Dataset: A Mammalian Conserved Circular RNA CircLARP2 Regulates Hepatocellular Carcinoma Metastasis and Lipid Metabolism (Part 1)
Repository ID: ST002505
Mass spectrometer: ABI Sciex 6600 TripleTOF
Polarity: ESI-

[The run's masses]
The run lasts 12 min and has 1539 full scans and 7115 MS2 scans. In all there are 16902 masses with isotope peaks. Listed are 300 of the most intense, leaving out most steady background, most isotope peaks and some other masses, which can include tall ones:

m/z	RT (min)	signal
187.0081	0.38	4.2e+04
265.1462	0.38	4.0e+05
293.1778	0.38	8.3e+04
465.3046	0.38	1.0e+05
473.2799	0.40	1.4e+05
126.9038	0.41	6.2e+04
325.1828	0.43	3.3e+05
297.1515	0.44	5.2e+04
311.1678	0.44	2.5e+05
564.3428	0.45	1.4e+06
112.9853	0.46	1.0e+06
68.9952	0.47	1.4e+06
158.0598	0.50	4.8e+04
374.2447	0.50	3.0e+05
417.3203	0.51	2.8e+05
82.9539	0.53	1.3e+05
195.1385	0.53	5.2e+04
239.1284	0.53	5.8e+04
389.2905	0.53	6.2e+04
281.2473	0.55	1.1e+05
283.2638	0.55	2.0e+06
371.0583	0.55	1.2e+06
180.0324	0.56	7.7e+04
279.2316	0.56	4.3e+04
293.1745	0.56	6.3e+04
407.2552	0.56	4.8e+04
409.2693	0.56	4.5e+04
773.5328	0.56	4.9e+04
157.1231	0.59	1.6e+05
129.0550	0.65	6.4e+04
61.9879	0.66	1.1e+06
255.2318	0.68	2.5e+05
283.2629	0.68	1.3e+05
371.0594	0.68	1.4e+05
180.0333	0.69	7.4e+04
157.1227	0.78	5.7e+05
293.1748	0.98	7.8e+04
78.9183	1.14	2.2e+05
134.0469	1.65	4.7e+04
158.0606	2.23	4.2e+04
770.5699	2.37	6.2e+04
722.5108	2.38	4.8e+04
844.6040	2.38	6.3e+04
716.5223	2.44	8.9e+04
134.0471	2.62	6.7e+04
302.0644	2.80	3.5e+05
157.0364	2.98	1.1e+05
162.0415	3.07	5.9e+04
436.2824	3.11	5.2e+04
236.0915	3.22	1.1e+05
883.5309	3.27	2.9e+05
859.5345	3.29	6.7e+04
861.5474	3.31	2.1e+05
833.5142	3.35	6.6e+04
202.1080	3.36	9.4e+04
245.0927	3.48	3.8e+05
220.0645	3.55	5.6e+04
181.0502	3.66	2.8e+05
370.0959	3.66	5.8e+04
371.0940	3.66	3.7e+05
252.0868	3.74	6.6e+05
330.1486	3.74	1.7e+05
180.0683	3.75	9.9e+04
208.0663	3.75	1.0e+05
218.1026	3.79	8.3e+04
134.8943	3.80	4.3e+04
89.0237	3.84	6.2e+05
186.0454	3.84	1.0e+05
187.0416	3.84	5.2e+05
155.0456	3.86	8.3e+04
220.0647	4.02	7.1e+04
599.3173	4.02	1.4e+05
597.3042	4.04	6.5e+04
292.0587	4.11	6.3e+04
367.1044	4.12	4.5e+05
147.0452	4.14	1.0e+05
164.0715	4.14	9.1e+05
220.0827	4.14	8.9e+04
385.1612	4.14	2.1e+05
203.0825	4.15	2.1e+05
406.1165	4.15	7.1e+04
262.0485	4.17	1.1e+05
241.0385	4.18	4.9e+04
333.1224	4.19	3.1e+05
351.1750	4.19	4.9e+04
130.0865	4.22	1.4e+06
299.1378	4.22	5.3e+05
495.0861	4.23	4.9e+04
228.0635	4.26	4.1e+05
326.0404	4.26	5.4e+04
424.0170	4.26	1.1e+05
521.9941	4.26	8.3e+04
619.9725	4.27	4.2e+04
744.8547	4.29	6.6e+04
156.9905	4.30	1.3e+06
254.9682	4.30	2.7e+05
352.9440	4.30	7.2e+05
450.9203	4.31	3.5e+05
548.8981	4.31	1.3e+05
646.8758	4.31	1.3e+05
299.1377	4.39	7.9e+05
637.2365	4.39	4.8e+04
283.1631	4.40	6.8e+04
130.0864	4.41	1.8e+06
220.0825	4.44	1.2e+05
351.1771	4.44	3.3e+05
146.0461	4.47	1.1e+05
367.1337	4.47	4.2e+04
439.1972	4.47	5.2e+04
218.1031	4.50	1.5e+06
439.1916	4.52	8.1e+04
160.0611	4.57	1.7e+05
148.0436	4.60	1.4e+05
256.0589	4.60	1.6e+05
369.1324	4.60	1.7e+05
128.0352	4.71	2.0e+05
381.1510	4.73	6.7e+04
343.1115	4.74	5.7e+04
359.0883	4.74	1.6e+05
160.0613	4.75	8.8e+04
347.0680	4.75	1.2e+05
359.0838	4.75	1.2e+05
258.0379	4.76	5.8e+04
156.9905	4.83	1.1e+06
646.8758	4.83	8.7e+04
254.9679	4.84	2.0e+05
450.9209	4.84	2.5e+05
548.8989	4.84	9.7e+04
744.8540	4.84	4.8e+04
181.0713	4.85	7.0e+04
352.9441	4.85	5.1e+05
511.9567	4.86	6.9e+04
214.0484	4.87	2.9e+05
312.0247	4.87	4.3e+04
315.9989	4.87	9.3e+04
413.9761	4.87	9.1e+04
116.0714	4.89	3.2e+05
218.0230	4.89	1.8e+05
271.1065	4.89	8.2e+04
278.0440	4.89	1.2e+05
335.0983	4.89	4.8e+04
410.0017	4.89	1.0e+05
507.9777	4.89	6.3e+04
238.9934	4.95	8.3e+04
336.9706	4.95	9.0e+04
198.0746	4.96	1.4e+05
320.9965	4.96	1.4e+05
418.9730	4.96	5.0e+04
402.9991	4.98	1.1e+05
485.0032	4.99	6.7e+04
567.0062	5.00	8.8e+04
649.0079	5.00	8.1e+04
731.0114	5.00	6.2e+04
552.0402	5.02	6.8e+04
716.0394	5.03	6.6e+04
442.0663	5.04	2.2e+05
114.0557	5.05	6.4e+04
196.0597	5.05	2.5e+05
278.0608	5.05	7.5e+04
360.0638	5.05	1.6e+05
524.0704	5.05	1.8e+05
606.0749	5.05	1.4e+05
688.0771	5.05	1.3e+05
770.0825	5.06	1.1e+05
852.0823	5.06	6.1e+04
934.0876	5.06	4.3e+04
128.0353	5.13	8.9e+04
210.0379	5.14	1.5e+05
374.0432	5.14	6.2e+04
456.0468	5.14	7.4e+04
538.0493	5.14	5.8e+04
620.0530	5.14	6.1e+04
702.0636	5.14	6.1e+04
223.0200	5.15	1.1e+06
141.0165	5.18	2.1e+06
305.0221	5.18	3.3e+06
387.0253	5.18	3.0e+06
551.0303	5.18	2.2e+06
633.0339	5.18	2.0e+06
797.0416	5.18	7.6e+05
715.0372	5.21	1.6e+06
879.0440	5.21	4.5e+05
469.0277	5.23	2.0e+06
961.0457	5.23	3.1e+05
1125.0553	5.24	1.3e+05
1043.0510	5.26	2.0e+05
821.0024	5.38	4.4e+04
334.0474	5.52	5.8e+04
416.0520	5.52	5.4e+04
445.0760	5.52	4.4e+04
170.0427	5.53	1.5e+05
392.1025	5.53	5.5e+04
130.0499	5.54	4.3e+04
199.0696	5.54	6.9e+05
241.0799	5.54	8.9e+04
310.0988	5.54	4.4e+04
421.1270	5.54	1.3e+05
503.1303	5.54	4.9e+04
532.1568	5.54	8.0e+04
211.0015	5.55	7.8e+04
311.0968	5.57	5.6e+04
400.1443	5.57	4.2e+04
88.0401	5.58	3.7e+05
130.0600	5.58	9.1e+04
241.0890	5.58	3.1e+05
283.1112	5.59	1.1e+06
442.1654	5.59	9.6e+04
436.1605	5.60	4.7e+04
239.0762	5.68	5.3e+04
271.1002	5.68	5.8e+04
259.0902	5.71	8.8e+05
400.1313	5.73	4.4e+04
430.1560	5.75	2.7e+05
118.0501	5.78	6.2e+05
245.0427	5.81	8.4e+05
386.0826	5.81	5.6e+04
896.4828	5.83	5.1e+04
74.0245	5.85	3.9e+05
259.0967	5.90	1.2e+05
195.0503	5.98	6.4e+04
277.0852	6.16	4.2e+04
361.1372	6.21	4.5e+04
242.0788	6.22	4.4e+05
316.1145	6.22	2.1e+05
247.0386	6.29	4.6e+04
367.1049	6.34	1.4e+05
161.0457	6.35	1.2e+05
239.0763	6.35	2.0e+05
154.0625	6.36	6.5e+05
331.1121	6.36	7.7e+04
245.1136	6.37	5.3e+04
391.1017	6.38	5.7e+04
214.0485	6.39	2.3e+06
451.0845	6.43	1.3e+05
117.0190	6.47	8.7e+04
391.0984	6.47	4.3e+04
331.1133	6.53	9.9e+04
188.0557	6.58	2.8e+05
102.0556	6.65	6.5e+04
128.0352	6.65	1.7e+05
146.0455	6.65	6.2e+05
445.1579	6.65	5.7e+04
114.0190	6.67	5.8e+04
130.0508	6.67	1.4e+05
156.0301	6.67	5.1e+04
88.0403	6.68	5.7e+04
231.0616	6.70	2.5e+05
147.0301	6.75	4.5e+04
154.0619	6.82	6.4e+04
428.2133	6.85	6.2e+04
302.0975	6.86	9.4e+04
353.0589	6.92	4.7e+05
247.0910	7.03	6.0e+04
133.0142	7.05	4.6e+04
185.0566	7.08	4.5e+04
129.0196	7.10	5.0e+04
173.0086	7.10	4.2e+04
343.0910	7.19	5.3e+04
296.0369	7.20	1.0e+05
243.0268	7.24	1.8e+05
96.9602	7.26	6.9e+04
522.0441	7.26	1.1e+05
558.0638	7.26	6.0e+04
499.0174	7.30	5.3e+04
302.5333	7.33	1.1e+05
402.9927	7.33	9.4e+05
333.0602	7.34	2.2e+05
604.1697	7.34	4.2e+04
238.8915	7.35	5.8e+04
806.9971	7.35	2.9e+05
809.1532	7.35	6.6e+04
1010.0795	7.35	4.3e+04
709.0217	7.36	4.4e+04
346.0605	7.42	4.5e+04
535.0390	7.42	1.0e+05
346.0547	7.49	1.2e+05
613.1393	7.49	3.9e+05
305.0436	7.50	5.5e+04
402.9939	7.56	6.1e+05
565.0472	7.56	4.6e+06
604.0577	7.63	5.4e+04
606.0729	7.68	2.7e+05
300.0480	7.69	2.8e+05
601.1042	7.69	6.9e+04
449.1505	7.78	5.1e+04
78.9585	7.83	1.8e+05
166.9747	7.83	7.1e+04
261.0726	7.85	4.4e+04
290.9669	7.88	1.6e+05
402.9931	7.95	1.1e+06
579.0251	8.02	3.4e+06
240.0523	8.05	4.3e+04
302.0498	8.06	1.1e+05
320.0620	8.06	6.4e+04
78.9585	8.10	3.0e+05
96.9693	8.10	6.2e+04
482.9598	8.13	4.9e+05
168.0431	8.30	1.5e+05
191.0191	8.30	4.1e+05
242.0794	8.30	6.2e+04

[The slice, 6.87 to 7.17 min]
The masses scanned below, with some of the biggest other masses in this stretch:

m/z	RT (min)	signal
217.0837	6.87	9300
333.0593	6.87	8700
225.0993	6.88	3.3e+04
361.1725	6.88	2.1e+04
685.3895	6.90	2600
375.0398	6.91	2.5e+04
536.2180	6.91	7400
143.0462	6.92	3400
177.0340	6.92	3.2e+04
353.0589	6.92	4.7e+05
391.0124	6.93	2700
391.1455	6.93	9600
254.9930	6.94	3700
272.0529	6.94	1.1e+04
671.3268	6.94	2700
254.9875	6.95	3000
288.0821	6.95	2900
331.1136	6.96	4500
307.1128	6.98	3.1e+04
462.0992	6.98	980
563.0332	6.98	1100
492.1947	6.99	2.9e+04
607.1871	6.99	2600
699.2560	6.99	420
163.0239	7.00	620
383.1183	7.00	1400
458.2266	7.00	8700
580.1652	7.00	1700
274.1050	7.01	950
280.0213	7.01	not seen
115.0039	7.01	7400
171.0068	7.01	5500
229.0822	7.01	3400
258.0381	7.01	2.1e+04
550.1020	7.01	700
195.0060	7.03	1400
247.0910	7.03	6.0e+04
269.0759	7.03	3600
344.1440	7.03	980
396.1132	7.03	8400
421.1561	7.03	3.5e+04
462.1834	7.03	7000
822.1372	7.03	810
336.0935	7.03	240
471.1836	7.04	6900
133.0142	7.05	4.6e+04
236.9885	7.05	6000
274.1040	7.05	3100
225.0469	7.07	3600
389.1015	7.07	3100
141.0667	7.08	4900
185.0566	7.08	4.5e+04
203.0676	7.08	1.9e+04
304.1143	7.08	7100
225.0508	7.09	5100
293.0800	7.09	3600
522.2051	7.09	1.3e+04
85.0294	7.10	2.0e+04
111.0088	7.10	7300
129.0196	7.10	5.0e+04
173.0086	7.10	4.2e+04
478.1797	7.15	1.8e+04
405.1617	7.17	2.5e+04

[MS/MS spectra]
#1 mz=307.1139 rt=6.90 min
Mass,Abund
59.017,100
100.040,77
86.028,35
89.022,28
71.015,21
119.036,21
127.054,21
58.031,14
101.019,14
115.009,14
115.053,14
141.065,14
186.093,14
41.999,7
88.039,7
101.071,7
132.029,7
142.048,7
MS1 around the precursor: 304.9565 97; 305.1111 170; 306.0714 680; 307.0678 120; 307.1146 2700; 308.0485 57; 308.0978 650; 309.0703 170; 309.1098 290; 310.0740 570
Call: Ion C11H19N2O8-, likely [M-H]- of C11H20N2O8; structure open. Much of the strong signal is not assigned to this ion.

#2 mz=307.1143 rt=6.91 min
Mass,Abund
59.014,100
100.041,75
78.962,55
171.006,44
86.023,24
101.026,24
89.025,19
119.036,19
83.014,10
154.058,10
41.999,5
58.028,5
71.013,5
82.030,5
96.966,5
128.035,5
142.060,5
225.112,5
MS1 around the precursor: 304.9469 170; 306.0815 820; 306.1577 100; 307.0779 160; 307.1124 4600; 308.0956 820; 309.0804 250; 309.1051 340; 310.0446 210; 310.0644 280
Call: Ion C11H19N2O8-, likely [M-H]- of C11H20N2O8; structure open. Confidence 0.87.
Structure candidates for C11H20N2O8 [M-H]-, most likely first:
  Tn Antigen, CC(=O)NC1C(OCC(N)C(=O)O)OC(CO)C(O)C1O 25%
  other 75%

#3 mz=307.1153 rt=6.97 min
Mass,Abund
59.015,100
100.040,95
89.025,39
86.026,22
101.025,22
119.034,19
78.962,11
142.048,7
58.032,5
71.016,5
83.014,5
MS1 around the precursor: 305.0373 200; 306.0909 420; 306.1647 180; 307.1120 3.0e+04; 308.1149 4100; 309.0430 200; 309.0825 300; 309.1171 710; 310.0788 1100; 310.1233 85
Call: Assigned product ions: 100.040 C4H6NO2-, 59.015 C2H3O2-. Ion C11H19N2O8-, likely [M-H]- of C11H20N2O8; structure open. Confidence 0.91.
Structure candidates for C11H20N2O8 [M-H]-, most likely first:
  Tn Antigen, CC(=O)NC1C(OCC(N)C(=O)O)OC(CO)C(O)C1O 25%
  other 75%

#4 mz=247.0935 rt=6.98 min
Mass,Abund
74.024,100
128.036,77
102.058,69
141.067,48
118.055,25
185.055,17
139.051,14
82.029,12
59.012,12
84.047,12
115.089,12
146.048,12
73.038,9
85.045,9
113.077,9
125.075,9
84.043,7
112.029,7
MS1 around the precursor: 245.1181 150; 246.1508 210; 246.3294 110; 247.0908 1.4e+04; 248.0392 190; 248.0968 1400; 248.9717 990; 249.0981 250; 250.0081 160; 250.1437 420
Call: Fragment formulas: 141.067 C6H9N2O2-, 139.051 C6H7N2O2-, 128.036 C5H6NO3-, 74.024 C2H4NO2-. [M-H]- of C9H16N2O6; a weak lead is Glu-Thr, CC(O)C(NC(=O)C(N)CCC(=O)O)C(=O)O or something close to it. Confidence 0.53.
Structure candidates for C9H16N2O6 [M-H]-, most likely first:
  Glu-Thr, CC(O)C(NC(=O)C(N)CCC(=O)O)C(=O)O 22%
  other 78%

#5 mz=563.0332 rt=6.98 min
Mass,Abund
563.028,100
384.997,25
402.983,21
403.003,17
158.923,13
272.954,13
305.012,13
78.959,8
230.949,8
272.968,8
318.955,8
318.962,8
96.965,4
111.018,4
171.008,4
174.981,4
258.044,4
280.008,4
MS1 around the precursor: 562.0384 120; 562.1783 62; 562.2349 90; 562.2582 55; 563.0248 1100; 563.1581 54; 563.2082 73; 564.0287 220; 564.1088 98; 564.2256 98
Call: Ion C15H21N2O17P2-, likely [M-H]- of C15H22N2O17P2; structure open. Confidence 0.86.
Structure candidates for C15H22N2O17P2 [M-H]-, most likely first:
  O=CC1OC(OP(=O)(O)OP(=O)(O)OCC2OC(n3ccc(=O)[nH]c3=O)C(O)C2O)C(O)C(O)C1O 24%
  O=C1C(O)C(CO)OC(OP(=O)(O)OP(=O)(O)OCC2OC(n3ccc(=O)[nH]c3=O)C(O)C2O)C1O 22%
  O=C(O)C1OC(OP(=O)(O)OP(=O)(O)OCC2OC(n3ccc(=O)[nH]c3=O)C(O)C2O)C(O)CC1O (in silico) 3%
  other 51%

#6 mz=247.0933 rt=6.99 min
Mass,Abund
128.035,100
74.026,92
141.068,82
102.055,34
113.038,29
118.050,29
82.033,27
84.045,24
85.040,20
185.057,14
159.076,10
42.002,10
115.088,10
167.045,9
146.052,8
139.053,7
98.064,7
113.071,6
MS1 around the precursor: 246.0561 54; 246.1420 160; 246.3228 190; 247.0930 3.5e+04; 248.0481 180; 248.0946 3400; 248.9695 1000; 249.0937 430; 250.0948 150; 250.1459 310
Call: Composition C9H15N2O6-; not identified further. Confidence 1.00.

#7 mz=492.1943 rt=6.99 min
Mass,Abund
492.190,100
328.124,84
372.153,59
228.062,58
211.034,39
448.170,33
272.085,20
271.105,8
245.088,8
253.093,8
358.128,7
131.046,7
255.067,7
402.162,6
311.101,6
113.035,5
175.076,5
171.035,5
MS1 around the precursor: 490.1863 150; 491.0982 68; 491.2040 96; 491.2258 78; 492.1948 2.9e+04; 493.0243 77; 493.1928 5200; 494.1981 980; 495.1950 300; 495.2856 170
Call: Ion formula probably C18H30N5O11-. Confidence 0.68.
Structure candidates for C18H31N5O11 [M-H]-, most likely first:
  CC(=O)NC1C(NC(=O)CC(N)C(=O)NC(C(=O)NCC(=O)O)C(C)O)OC(CO)C(O)C1O (in silico) 9%
  CC(=O)NC1C(NC(=O)CC(NC(=O)C(N)C(C)O)C(=O)NCC(=O)O)OC(CO)C(O)C1O (in silico) 3%
  other 88%

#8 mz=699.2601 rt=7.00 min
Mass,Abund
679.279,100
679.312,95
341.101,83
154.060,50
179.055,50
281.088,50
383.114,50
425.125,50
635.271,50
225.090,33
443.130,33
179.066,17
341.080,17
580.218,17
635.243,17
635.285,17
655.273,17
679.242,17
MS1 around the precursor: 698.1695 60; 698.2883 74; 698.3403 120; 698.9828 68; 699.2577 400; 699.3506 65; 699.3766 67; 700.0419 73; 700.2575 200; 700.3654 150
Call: No confident match or formula. The spectrum may be mixed.

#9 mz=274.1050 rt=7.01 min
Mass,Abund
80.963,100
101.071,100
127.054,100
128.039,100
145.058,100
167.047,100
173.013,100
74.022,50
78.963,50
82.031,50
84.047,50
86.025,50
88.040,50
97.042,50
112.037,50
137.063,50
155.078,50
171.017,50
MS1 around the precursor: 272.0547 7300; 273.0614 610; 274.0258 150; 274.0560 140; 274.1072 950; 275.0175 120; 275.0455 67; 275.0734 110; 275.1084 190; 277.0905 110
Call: Ion formula probably C10H16N3O6-. This scan alone may not settle the call.

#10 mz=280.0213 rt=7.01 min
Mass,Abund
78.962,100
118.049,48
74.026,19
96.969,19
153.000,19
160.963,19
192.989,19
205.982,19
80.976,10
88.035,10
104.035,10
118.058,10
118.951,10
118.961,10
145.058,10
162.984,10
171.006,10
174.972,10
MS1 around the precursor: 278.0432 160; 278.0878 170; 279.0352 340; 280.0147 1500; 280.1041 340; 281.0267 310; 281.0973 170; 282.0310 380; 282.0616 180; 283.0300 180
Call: Ion formula probably C6H12NNaO8P-. Another ion of the same compound would help confirm this.

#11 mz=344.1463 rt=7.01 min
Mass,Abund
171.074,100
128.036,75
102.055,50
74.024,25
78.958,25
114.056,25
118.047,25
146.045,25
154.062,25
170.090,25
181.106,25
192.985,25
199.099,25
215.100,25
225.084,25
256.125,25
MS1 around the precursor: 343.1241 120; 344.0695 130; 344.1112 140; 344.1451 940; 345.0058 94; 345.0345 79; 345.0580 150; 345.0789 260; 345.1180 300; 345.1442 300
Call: Low-mass fragments fit 114.056 C5H8NO2-, 102.055 C4H8NO2-, 74.024 C2H4NO2-.

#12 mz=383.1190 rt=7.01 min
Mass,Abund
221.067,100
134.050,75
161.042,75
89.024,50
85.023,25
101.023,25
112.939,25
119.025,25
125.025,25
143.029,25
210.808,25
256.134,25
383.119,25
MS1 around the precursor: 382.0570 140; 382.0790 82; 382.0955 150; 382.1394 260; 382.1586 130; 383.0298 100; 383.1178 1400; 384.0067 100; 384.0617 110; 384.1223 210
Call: Assigned product ions: 221.067 C8H13O7-, 125.025 C6H5O3-, 101.023 C4H5O3-, 89.024 C3H5O3-. Ion formula probably C14H23O12-.

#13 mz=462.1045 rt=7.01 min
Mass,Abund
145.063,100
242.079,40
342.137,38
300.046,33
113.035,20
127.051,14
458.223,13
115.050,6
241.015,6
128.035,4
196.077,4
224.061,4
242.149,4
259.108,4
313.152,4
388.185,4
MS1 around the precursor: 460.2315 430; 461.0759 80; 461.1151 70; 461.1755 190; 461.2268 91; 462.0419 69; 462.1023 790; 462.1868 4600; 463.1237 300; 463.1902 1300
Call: Candidate ion formulas, none certain: C14H20N7O9S- 0.12. Low-mass fragments fit 113.035 C4H5N2O2-. The spectrum may be mixed.

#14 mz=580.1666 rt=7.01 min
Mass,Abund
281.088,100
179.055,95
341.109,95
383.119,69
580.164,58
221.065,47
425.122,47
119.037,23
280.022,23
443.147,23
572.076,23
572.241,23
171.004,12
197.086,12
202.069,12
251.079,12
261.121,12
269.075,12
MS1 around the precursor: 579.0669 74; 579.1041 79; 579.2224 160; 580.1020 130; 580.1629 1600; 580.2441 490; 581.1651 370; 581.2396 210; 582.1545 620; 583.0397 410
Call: Ion C20H35ClNO16-, likely [M+Cl]- of C20H35NO16; structure open. This scan alone may not settle the call. Confidence 0.76.
Structure candidates for C20H35NO16 [M+Cl]-, most likely first:
  alpha-Man-(1->3)-Man-(1->4)-GlcNAc, CC(=O)NC1C(O)OC(CO)C(OC2OC(CO)C(O)C(OC3OC(CO)C(O)C(O)C3O)C2O)C1O 9%
  CC(=O)NC1C(O)OC(CO)C(OC2OC(C(O)CO)C(O)C2OC2OC(CO)C(O)C(O)C2O)C1O 4%
  CC(=O)NC1C(O)OC(CO)C(OC2OC(CO)C(O)C(O)C2OC2OC(CO)C(O)C(O)C2O)C1O 3%
  other 84%

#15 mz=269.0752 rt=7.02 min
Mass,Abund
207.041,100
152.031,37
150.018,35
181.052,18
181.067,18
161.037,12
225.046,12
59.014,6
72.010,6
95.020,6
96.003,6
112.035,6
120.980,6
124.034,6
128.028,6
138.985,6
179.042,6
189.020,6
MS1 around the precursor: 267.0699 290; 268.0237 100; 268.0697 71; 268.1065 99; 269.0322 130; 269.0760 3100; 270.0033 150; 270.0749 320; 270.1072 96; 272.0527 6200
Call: Composition C9H14N2NaO6-; not identified further. Another ion of the same compound would help confirm this.

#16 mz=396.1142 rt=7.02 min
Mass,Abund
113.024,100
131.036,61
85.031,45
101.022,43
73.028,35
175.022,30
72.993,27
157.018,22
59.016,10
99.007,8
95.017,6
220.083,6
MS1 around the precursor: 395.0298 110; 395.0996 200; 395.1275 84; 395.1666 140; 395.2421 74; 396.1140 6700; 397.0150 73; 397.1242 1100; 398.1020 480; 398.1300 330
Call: Ion C14H22NO12-, likely [M-H]- of C14H23NO12; structure open. Confidence 0.98.

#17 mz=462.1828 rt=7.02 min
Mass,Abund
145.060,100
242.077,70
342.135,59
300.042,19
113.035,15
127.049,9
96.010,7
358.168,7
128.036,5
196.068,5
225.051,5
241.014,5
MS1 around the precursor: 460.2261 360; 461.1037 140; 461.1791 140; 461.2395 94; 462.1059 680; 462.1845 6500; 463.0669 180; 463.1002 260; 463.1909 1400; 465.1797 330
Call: Low-mass fragments fit 113.035 C4H5N2O2-, 96.010 C4H2NO2-.

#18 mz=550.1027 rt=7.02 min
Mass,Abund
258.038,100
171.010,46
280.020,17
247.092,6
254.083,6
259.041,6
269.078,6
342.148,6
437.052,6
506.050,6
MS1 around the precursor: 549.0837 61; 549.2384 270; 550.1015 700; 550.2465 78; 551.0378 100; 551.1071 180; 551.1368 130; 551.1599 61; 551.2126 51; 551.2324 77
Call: Candidate ion formulas, none certain: C16H28N3O14S2- 0.09.

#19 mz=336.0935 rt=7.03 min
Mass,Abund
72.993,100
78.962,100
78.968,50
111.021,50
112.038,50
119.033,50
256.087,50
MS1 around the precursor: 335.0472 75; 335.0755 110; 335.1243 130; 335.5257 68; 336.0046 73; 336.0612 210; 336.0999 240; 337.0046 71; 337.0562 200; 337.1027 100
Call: Composition C12H18NO10-; not identified further. Another ion of the same compound would help confirm this. Much of the strong signal is not assigned to this ion.

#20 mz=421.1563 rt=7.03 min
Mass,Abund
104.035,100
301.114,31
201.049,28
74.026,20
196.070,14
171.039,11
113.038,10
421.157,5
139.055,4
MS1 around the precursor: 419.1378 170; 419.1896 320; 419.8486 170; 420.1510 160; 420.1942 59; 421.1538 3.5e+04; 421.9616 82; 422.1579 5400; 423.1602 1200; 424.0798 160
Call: Ion C15H25N4O10-, likely [M-H]- of C15H26N4O10; structure open. Confidence 0.83.

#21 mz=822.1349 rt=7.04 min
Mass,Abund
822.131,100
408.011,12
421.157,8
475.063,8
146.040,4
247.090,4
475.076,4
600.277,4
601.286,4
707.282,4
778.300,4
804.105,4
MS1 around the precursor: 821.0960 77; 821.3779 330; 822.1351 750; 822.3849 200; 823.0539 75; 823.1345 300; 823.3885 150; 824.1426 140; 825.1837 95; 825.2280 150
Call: Tentatively Propionyl-CoA, CCC(=O)SCCNC(=O)CCNC(=O)C(O)C(C)(C)COP(=O)(O)OP(=O)(O)OCC1OC(n2cnc3c(N)ncnc32)C(O)C1OP(=O)(O)O (C24H40N7O17P3S, [M-H]-). Confidence 0.61.
Structure candidates for C24H40N7O17P3S [M-H]-, most likely first:
  Propionyl-CoA, CCC(=O)SCCNC(=O)CCNC(=O)C(O)C(C)(C)COP(=O)(O)OP(=O)(O)OCC1OC(n2cnc3c(N)ncnc32)C(O)C1OP(=O)(O)O 61%
  CC(=O)CSCCNC(=O)CCNC(=O)C(O)C(C)(C)COP(=O)(O)OP(=O)(O)OCC1OC(n2cnc3c(N)ncnc32)C(O)C1OP(=O)(O)O 15%
  CSC(=O)CCCNC(=O)CCNC(=O)C(O)C(C)(C)COP(=O)(O)OP(=O)(O)OCC1OC(n2cnc3c(N)ncnc32)C(O)C1OP(=O)(O)O 4%
  CC(O)=CSCCNC(=O)CCNC(=O)C(O)C(C)(C)COP(=O)(O)OP(=O)(O)OCC1OC(n2cnc3c(N)ncnc32)C(O)C1OP(=O)(O)O 3%
  other 17%

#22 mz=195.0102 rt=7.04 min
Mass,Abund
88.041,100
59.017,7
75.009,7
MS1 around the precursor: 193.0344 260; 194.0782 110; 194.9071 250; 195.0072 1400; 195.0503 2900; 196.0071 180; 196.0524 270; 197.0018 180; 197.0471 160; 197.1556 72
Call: Low-mass fragments fit 88.041 C3H6NO2-, 75.009 C2H3O3-.

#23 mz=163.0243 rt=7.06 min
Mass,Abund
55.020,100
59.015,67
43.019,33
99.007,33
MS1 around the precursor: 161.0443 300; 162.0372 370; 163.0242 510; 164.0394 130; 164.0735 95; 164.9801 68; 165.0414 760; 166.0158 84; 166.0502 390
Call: Fragments: 59.015 C2H3O2-, 55.020 C3H3O-, 43.019 C2H3O-. Ion C5H7O6-, likely [M-H]- of C5H8O6; structure open. Confidence 0.72.
Structure candidates for C5H8O6 [M-H]-, most likely first:
  3,4,5-trihydroxy-3-(hydroxymethyl)oxolan-2-one, O=C1OC(O)C(O)C1(O)CO 12%
  3,4,5-trihydroxyoxolane-2-carboxylic acid, O=C(O)C1OC(O)C(O)C1O 8%
  O=C(O)C1(O)COC(O)C1O (in silico) 7%
  3,3,4-trihydroxy-5-(hydroxymethyl)oxolan-2-one, O=C1OC(CO)C(O)C1(O)O 5%
  epoxy pentulose, O=C(O)C(=O)C(O)C(O)CO 5%
  other 63%

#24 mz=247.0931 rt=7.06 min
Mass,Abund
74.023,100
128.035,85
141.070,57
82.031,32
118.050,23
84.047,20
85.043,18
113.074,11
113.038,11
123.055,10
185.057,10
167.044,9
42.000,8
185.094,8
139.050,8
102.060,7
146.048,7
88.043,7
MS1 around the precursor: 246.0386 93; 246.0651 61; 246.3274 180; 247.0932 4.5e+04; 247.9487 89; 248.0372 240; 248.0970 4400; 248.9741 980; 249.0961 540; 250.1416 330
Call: Peaks explained: 128.035 C5H6NO3-, 123.055 C6H7N2O-, 118.050 C4H8NO3-, 84.047 C4H6NO-. Composition C9H15N2O6-; not identified further.

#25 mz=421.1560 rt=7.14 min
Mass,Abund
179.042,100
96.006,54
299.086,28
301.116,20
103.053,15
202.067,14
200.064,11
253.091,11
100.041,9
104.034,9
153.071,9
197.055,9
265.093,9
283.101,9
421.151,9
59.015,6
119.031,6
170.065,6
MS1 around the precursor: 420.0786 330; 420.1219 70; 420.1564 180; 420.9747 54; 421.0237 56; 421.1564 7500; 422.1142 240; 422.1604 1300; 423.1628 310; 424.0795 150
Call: Ion C15H25N4O10-, likely [M-H]- of C15H26N4O10; structure open. This scan alone may not settle the call. Confidence 0.76.

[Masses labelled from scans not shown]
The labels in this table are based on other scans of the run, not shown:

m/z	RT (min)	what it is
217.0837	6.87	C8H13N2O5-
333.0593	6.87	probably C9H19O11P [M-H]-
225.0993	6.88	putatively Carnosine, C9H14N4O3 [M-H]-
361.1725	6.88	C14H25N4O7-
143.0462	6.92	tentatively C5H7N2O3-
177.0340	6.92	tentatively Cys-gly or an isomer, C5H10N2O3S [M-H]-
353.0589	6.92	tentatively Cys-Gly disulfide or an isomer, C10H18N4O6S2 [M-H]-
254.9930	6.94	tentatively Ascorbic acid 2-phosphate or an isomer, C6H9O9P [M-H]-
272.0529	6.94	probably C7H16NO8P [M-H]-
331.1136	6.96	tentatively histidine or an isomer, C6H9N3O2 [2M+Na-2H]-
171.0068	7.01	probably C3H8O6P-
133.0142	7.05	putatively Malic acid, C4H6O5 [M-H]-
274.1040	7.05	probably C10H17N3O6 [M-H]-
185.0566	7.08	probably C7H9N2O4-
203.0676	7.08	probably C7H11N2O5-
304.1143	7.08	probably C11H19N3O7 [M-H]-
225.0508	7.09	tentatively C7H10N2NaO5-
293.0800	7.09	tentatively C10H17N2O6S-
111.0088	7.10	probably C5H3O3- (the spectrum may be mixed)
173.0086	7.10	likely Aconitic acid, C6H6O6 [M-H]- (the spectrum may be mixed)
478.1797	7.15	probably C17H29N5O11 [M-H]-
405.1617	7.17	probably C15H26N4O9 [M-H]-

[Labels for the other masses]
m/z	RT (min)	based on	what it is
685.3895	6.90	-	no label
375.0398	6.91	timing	probably [M+Na-2H]- of the molecule that gives 353.0589 (tentatively Cys-Gly disulfide or an isomer)
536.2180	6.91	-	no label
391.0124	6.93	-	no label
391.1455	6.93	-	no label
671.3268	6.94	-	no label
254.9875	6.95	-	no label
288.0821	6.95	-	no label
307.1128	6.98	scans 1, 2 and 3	probably C11H20N2O8 [M-H]- (the spectrum may be mixed)
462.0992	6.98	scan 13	no label
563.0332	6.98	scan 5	probably C15H22N2O17P2 [M-H]-
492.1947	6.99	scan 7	tentatively C18H30N5O11-
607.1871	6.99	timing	probably [M+NO3]- of the molecule that gives 580.1652 (C20H35NO16)
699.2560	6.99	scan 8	no label
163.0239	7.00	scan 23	probably C5H8O6 [M-H]-
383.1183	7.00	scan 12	tentatively C14H23O12-
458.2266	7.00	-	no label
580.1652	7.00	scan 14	probably C20H35NO16 [M+Cl]-
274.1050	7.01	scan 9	tentatively C10H16N3O6-
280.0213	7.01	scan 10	tentatively C6H12NNaO8P- (not in the survey scan, so doubtful)
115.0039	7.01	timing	probably [M-H-H2O]- of the molecule that gives 133.0142 (putatively Malic acid)
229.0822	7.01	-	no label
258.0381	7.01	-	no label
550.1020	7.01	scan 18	no label
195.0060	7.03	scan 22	no label
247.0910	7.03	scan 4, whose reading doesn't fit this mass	no label
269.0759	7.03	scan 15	probably C9H14N2NaO6-
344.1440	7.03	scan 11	no label
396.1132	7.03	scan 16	probably C14H23NO12 [M-H]-
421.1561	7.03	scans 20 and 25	probably C15H26N4O10 [M-H]-
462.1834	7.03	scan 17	no label
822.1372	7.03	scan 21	tentatively Propionyl-CoA, C24H40N7O17P3S [M-H]-
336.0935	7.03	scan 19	probably C12H18NO10- (the spectrum may be mixed)
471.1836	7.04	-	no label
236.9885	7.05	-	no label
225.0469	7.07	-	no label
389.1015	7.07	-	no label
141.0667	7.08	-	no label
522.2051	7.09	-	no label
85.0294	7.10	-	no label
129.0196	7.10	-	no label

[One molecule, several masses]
- At 6.92 min, 2 masses probably come from one molecule, tentatively Cys-Gly disulfide or an isomer (C10H18N4O6S2): 353.0589 [M-H]- and 375.0398 [M+Na-2H]-.
- At 7.00 min, 2 masses probably come from one molecule, C20H35NO16: 580.1652 [M+Cl]- and 607.1871 [M+NO3]-.
- At 7.05 min, 2 masses probably come from one molecule, putatively Malic acid (C4H6O5): 133.0142 [M-H]- and 115.0039 [M-H-H2O]-.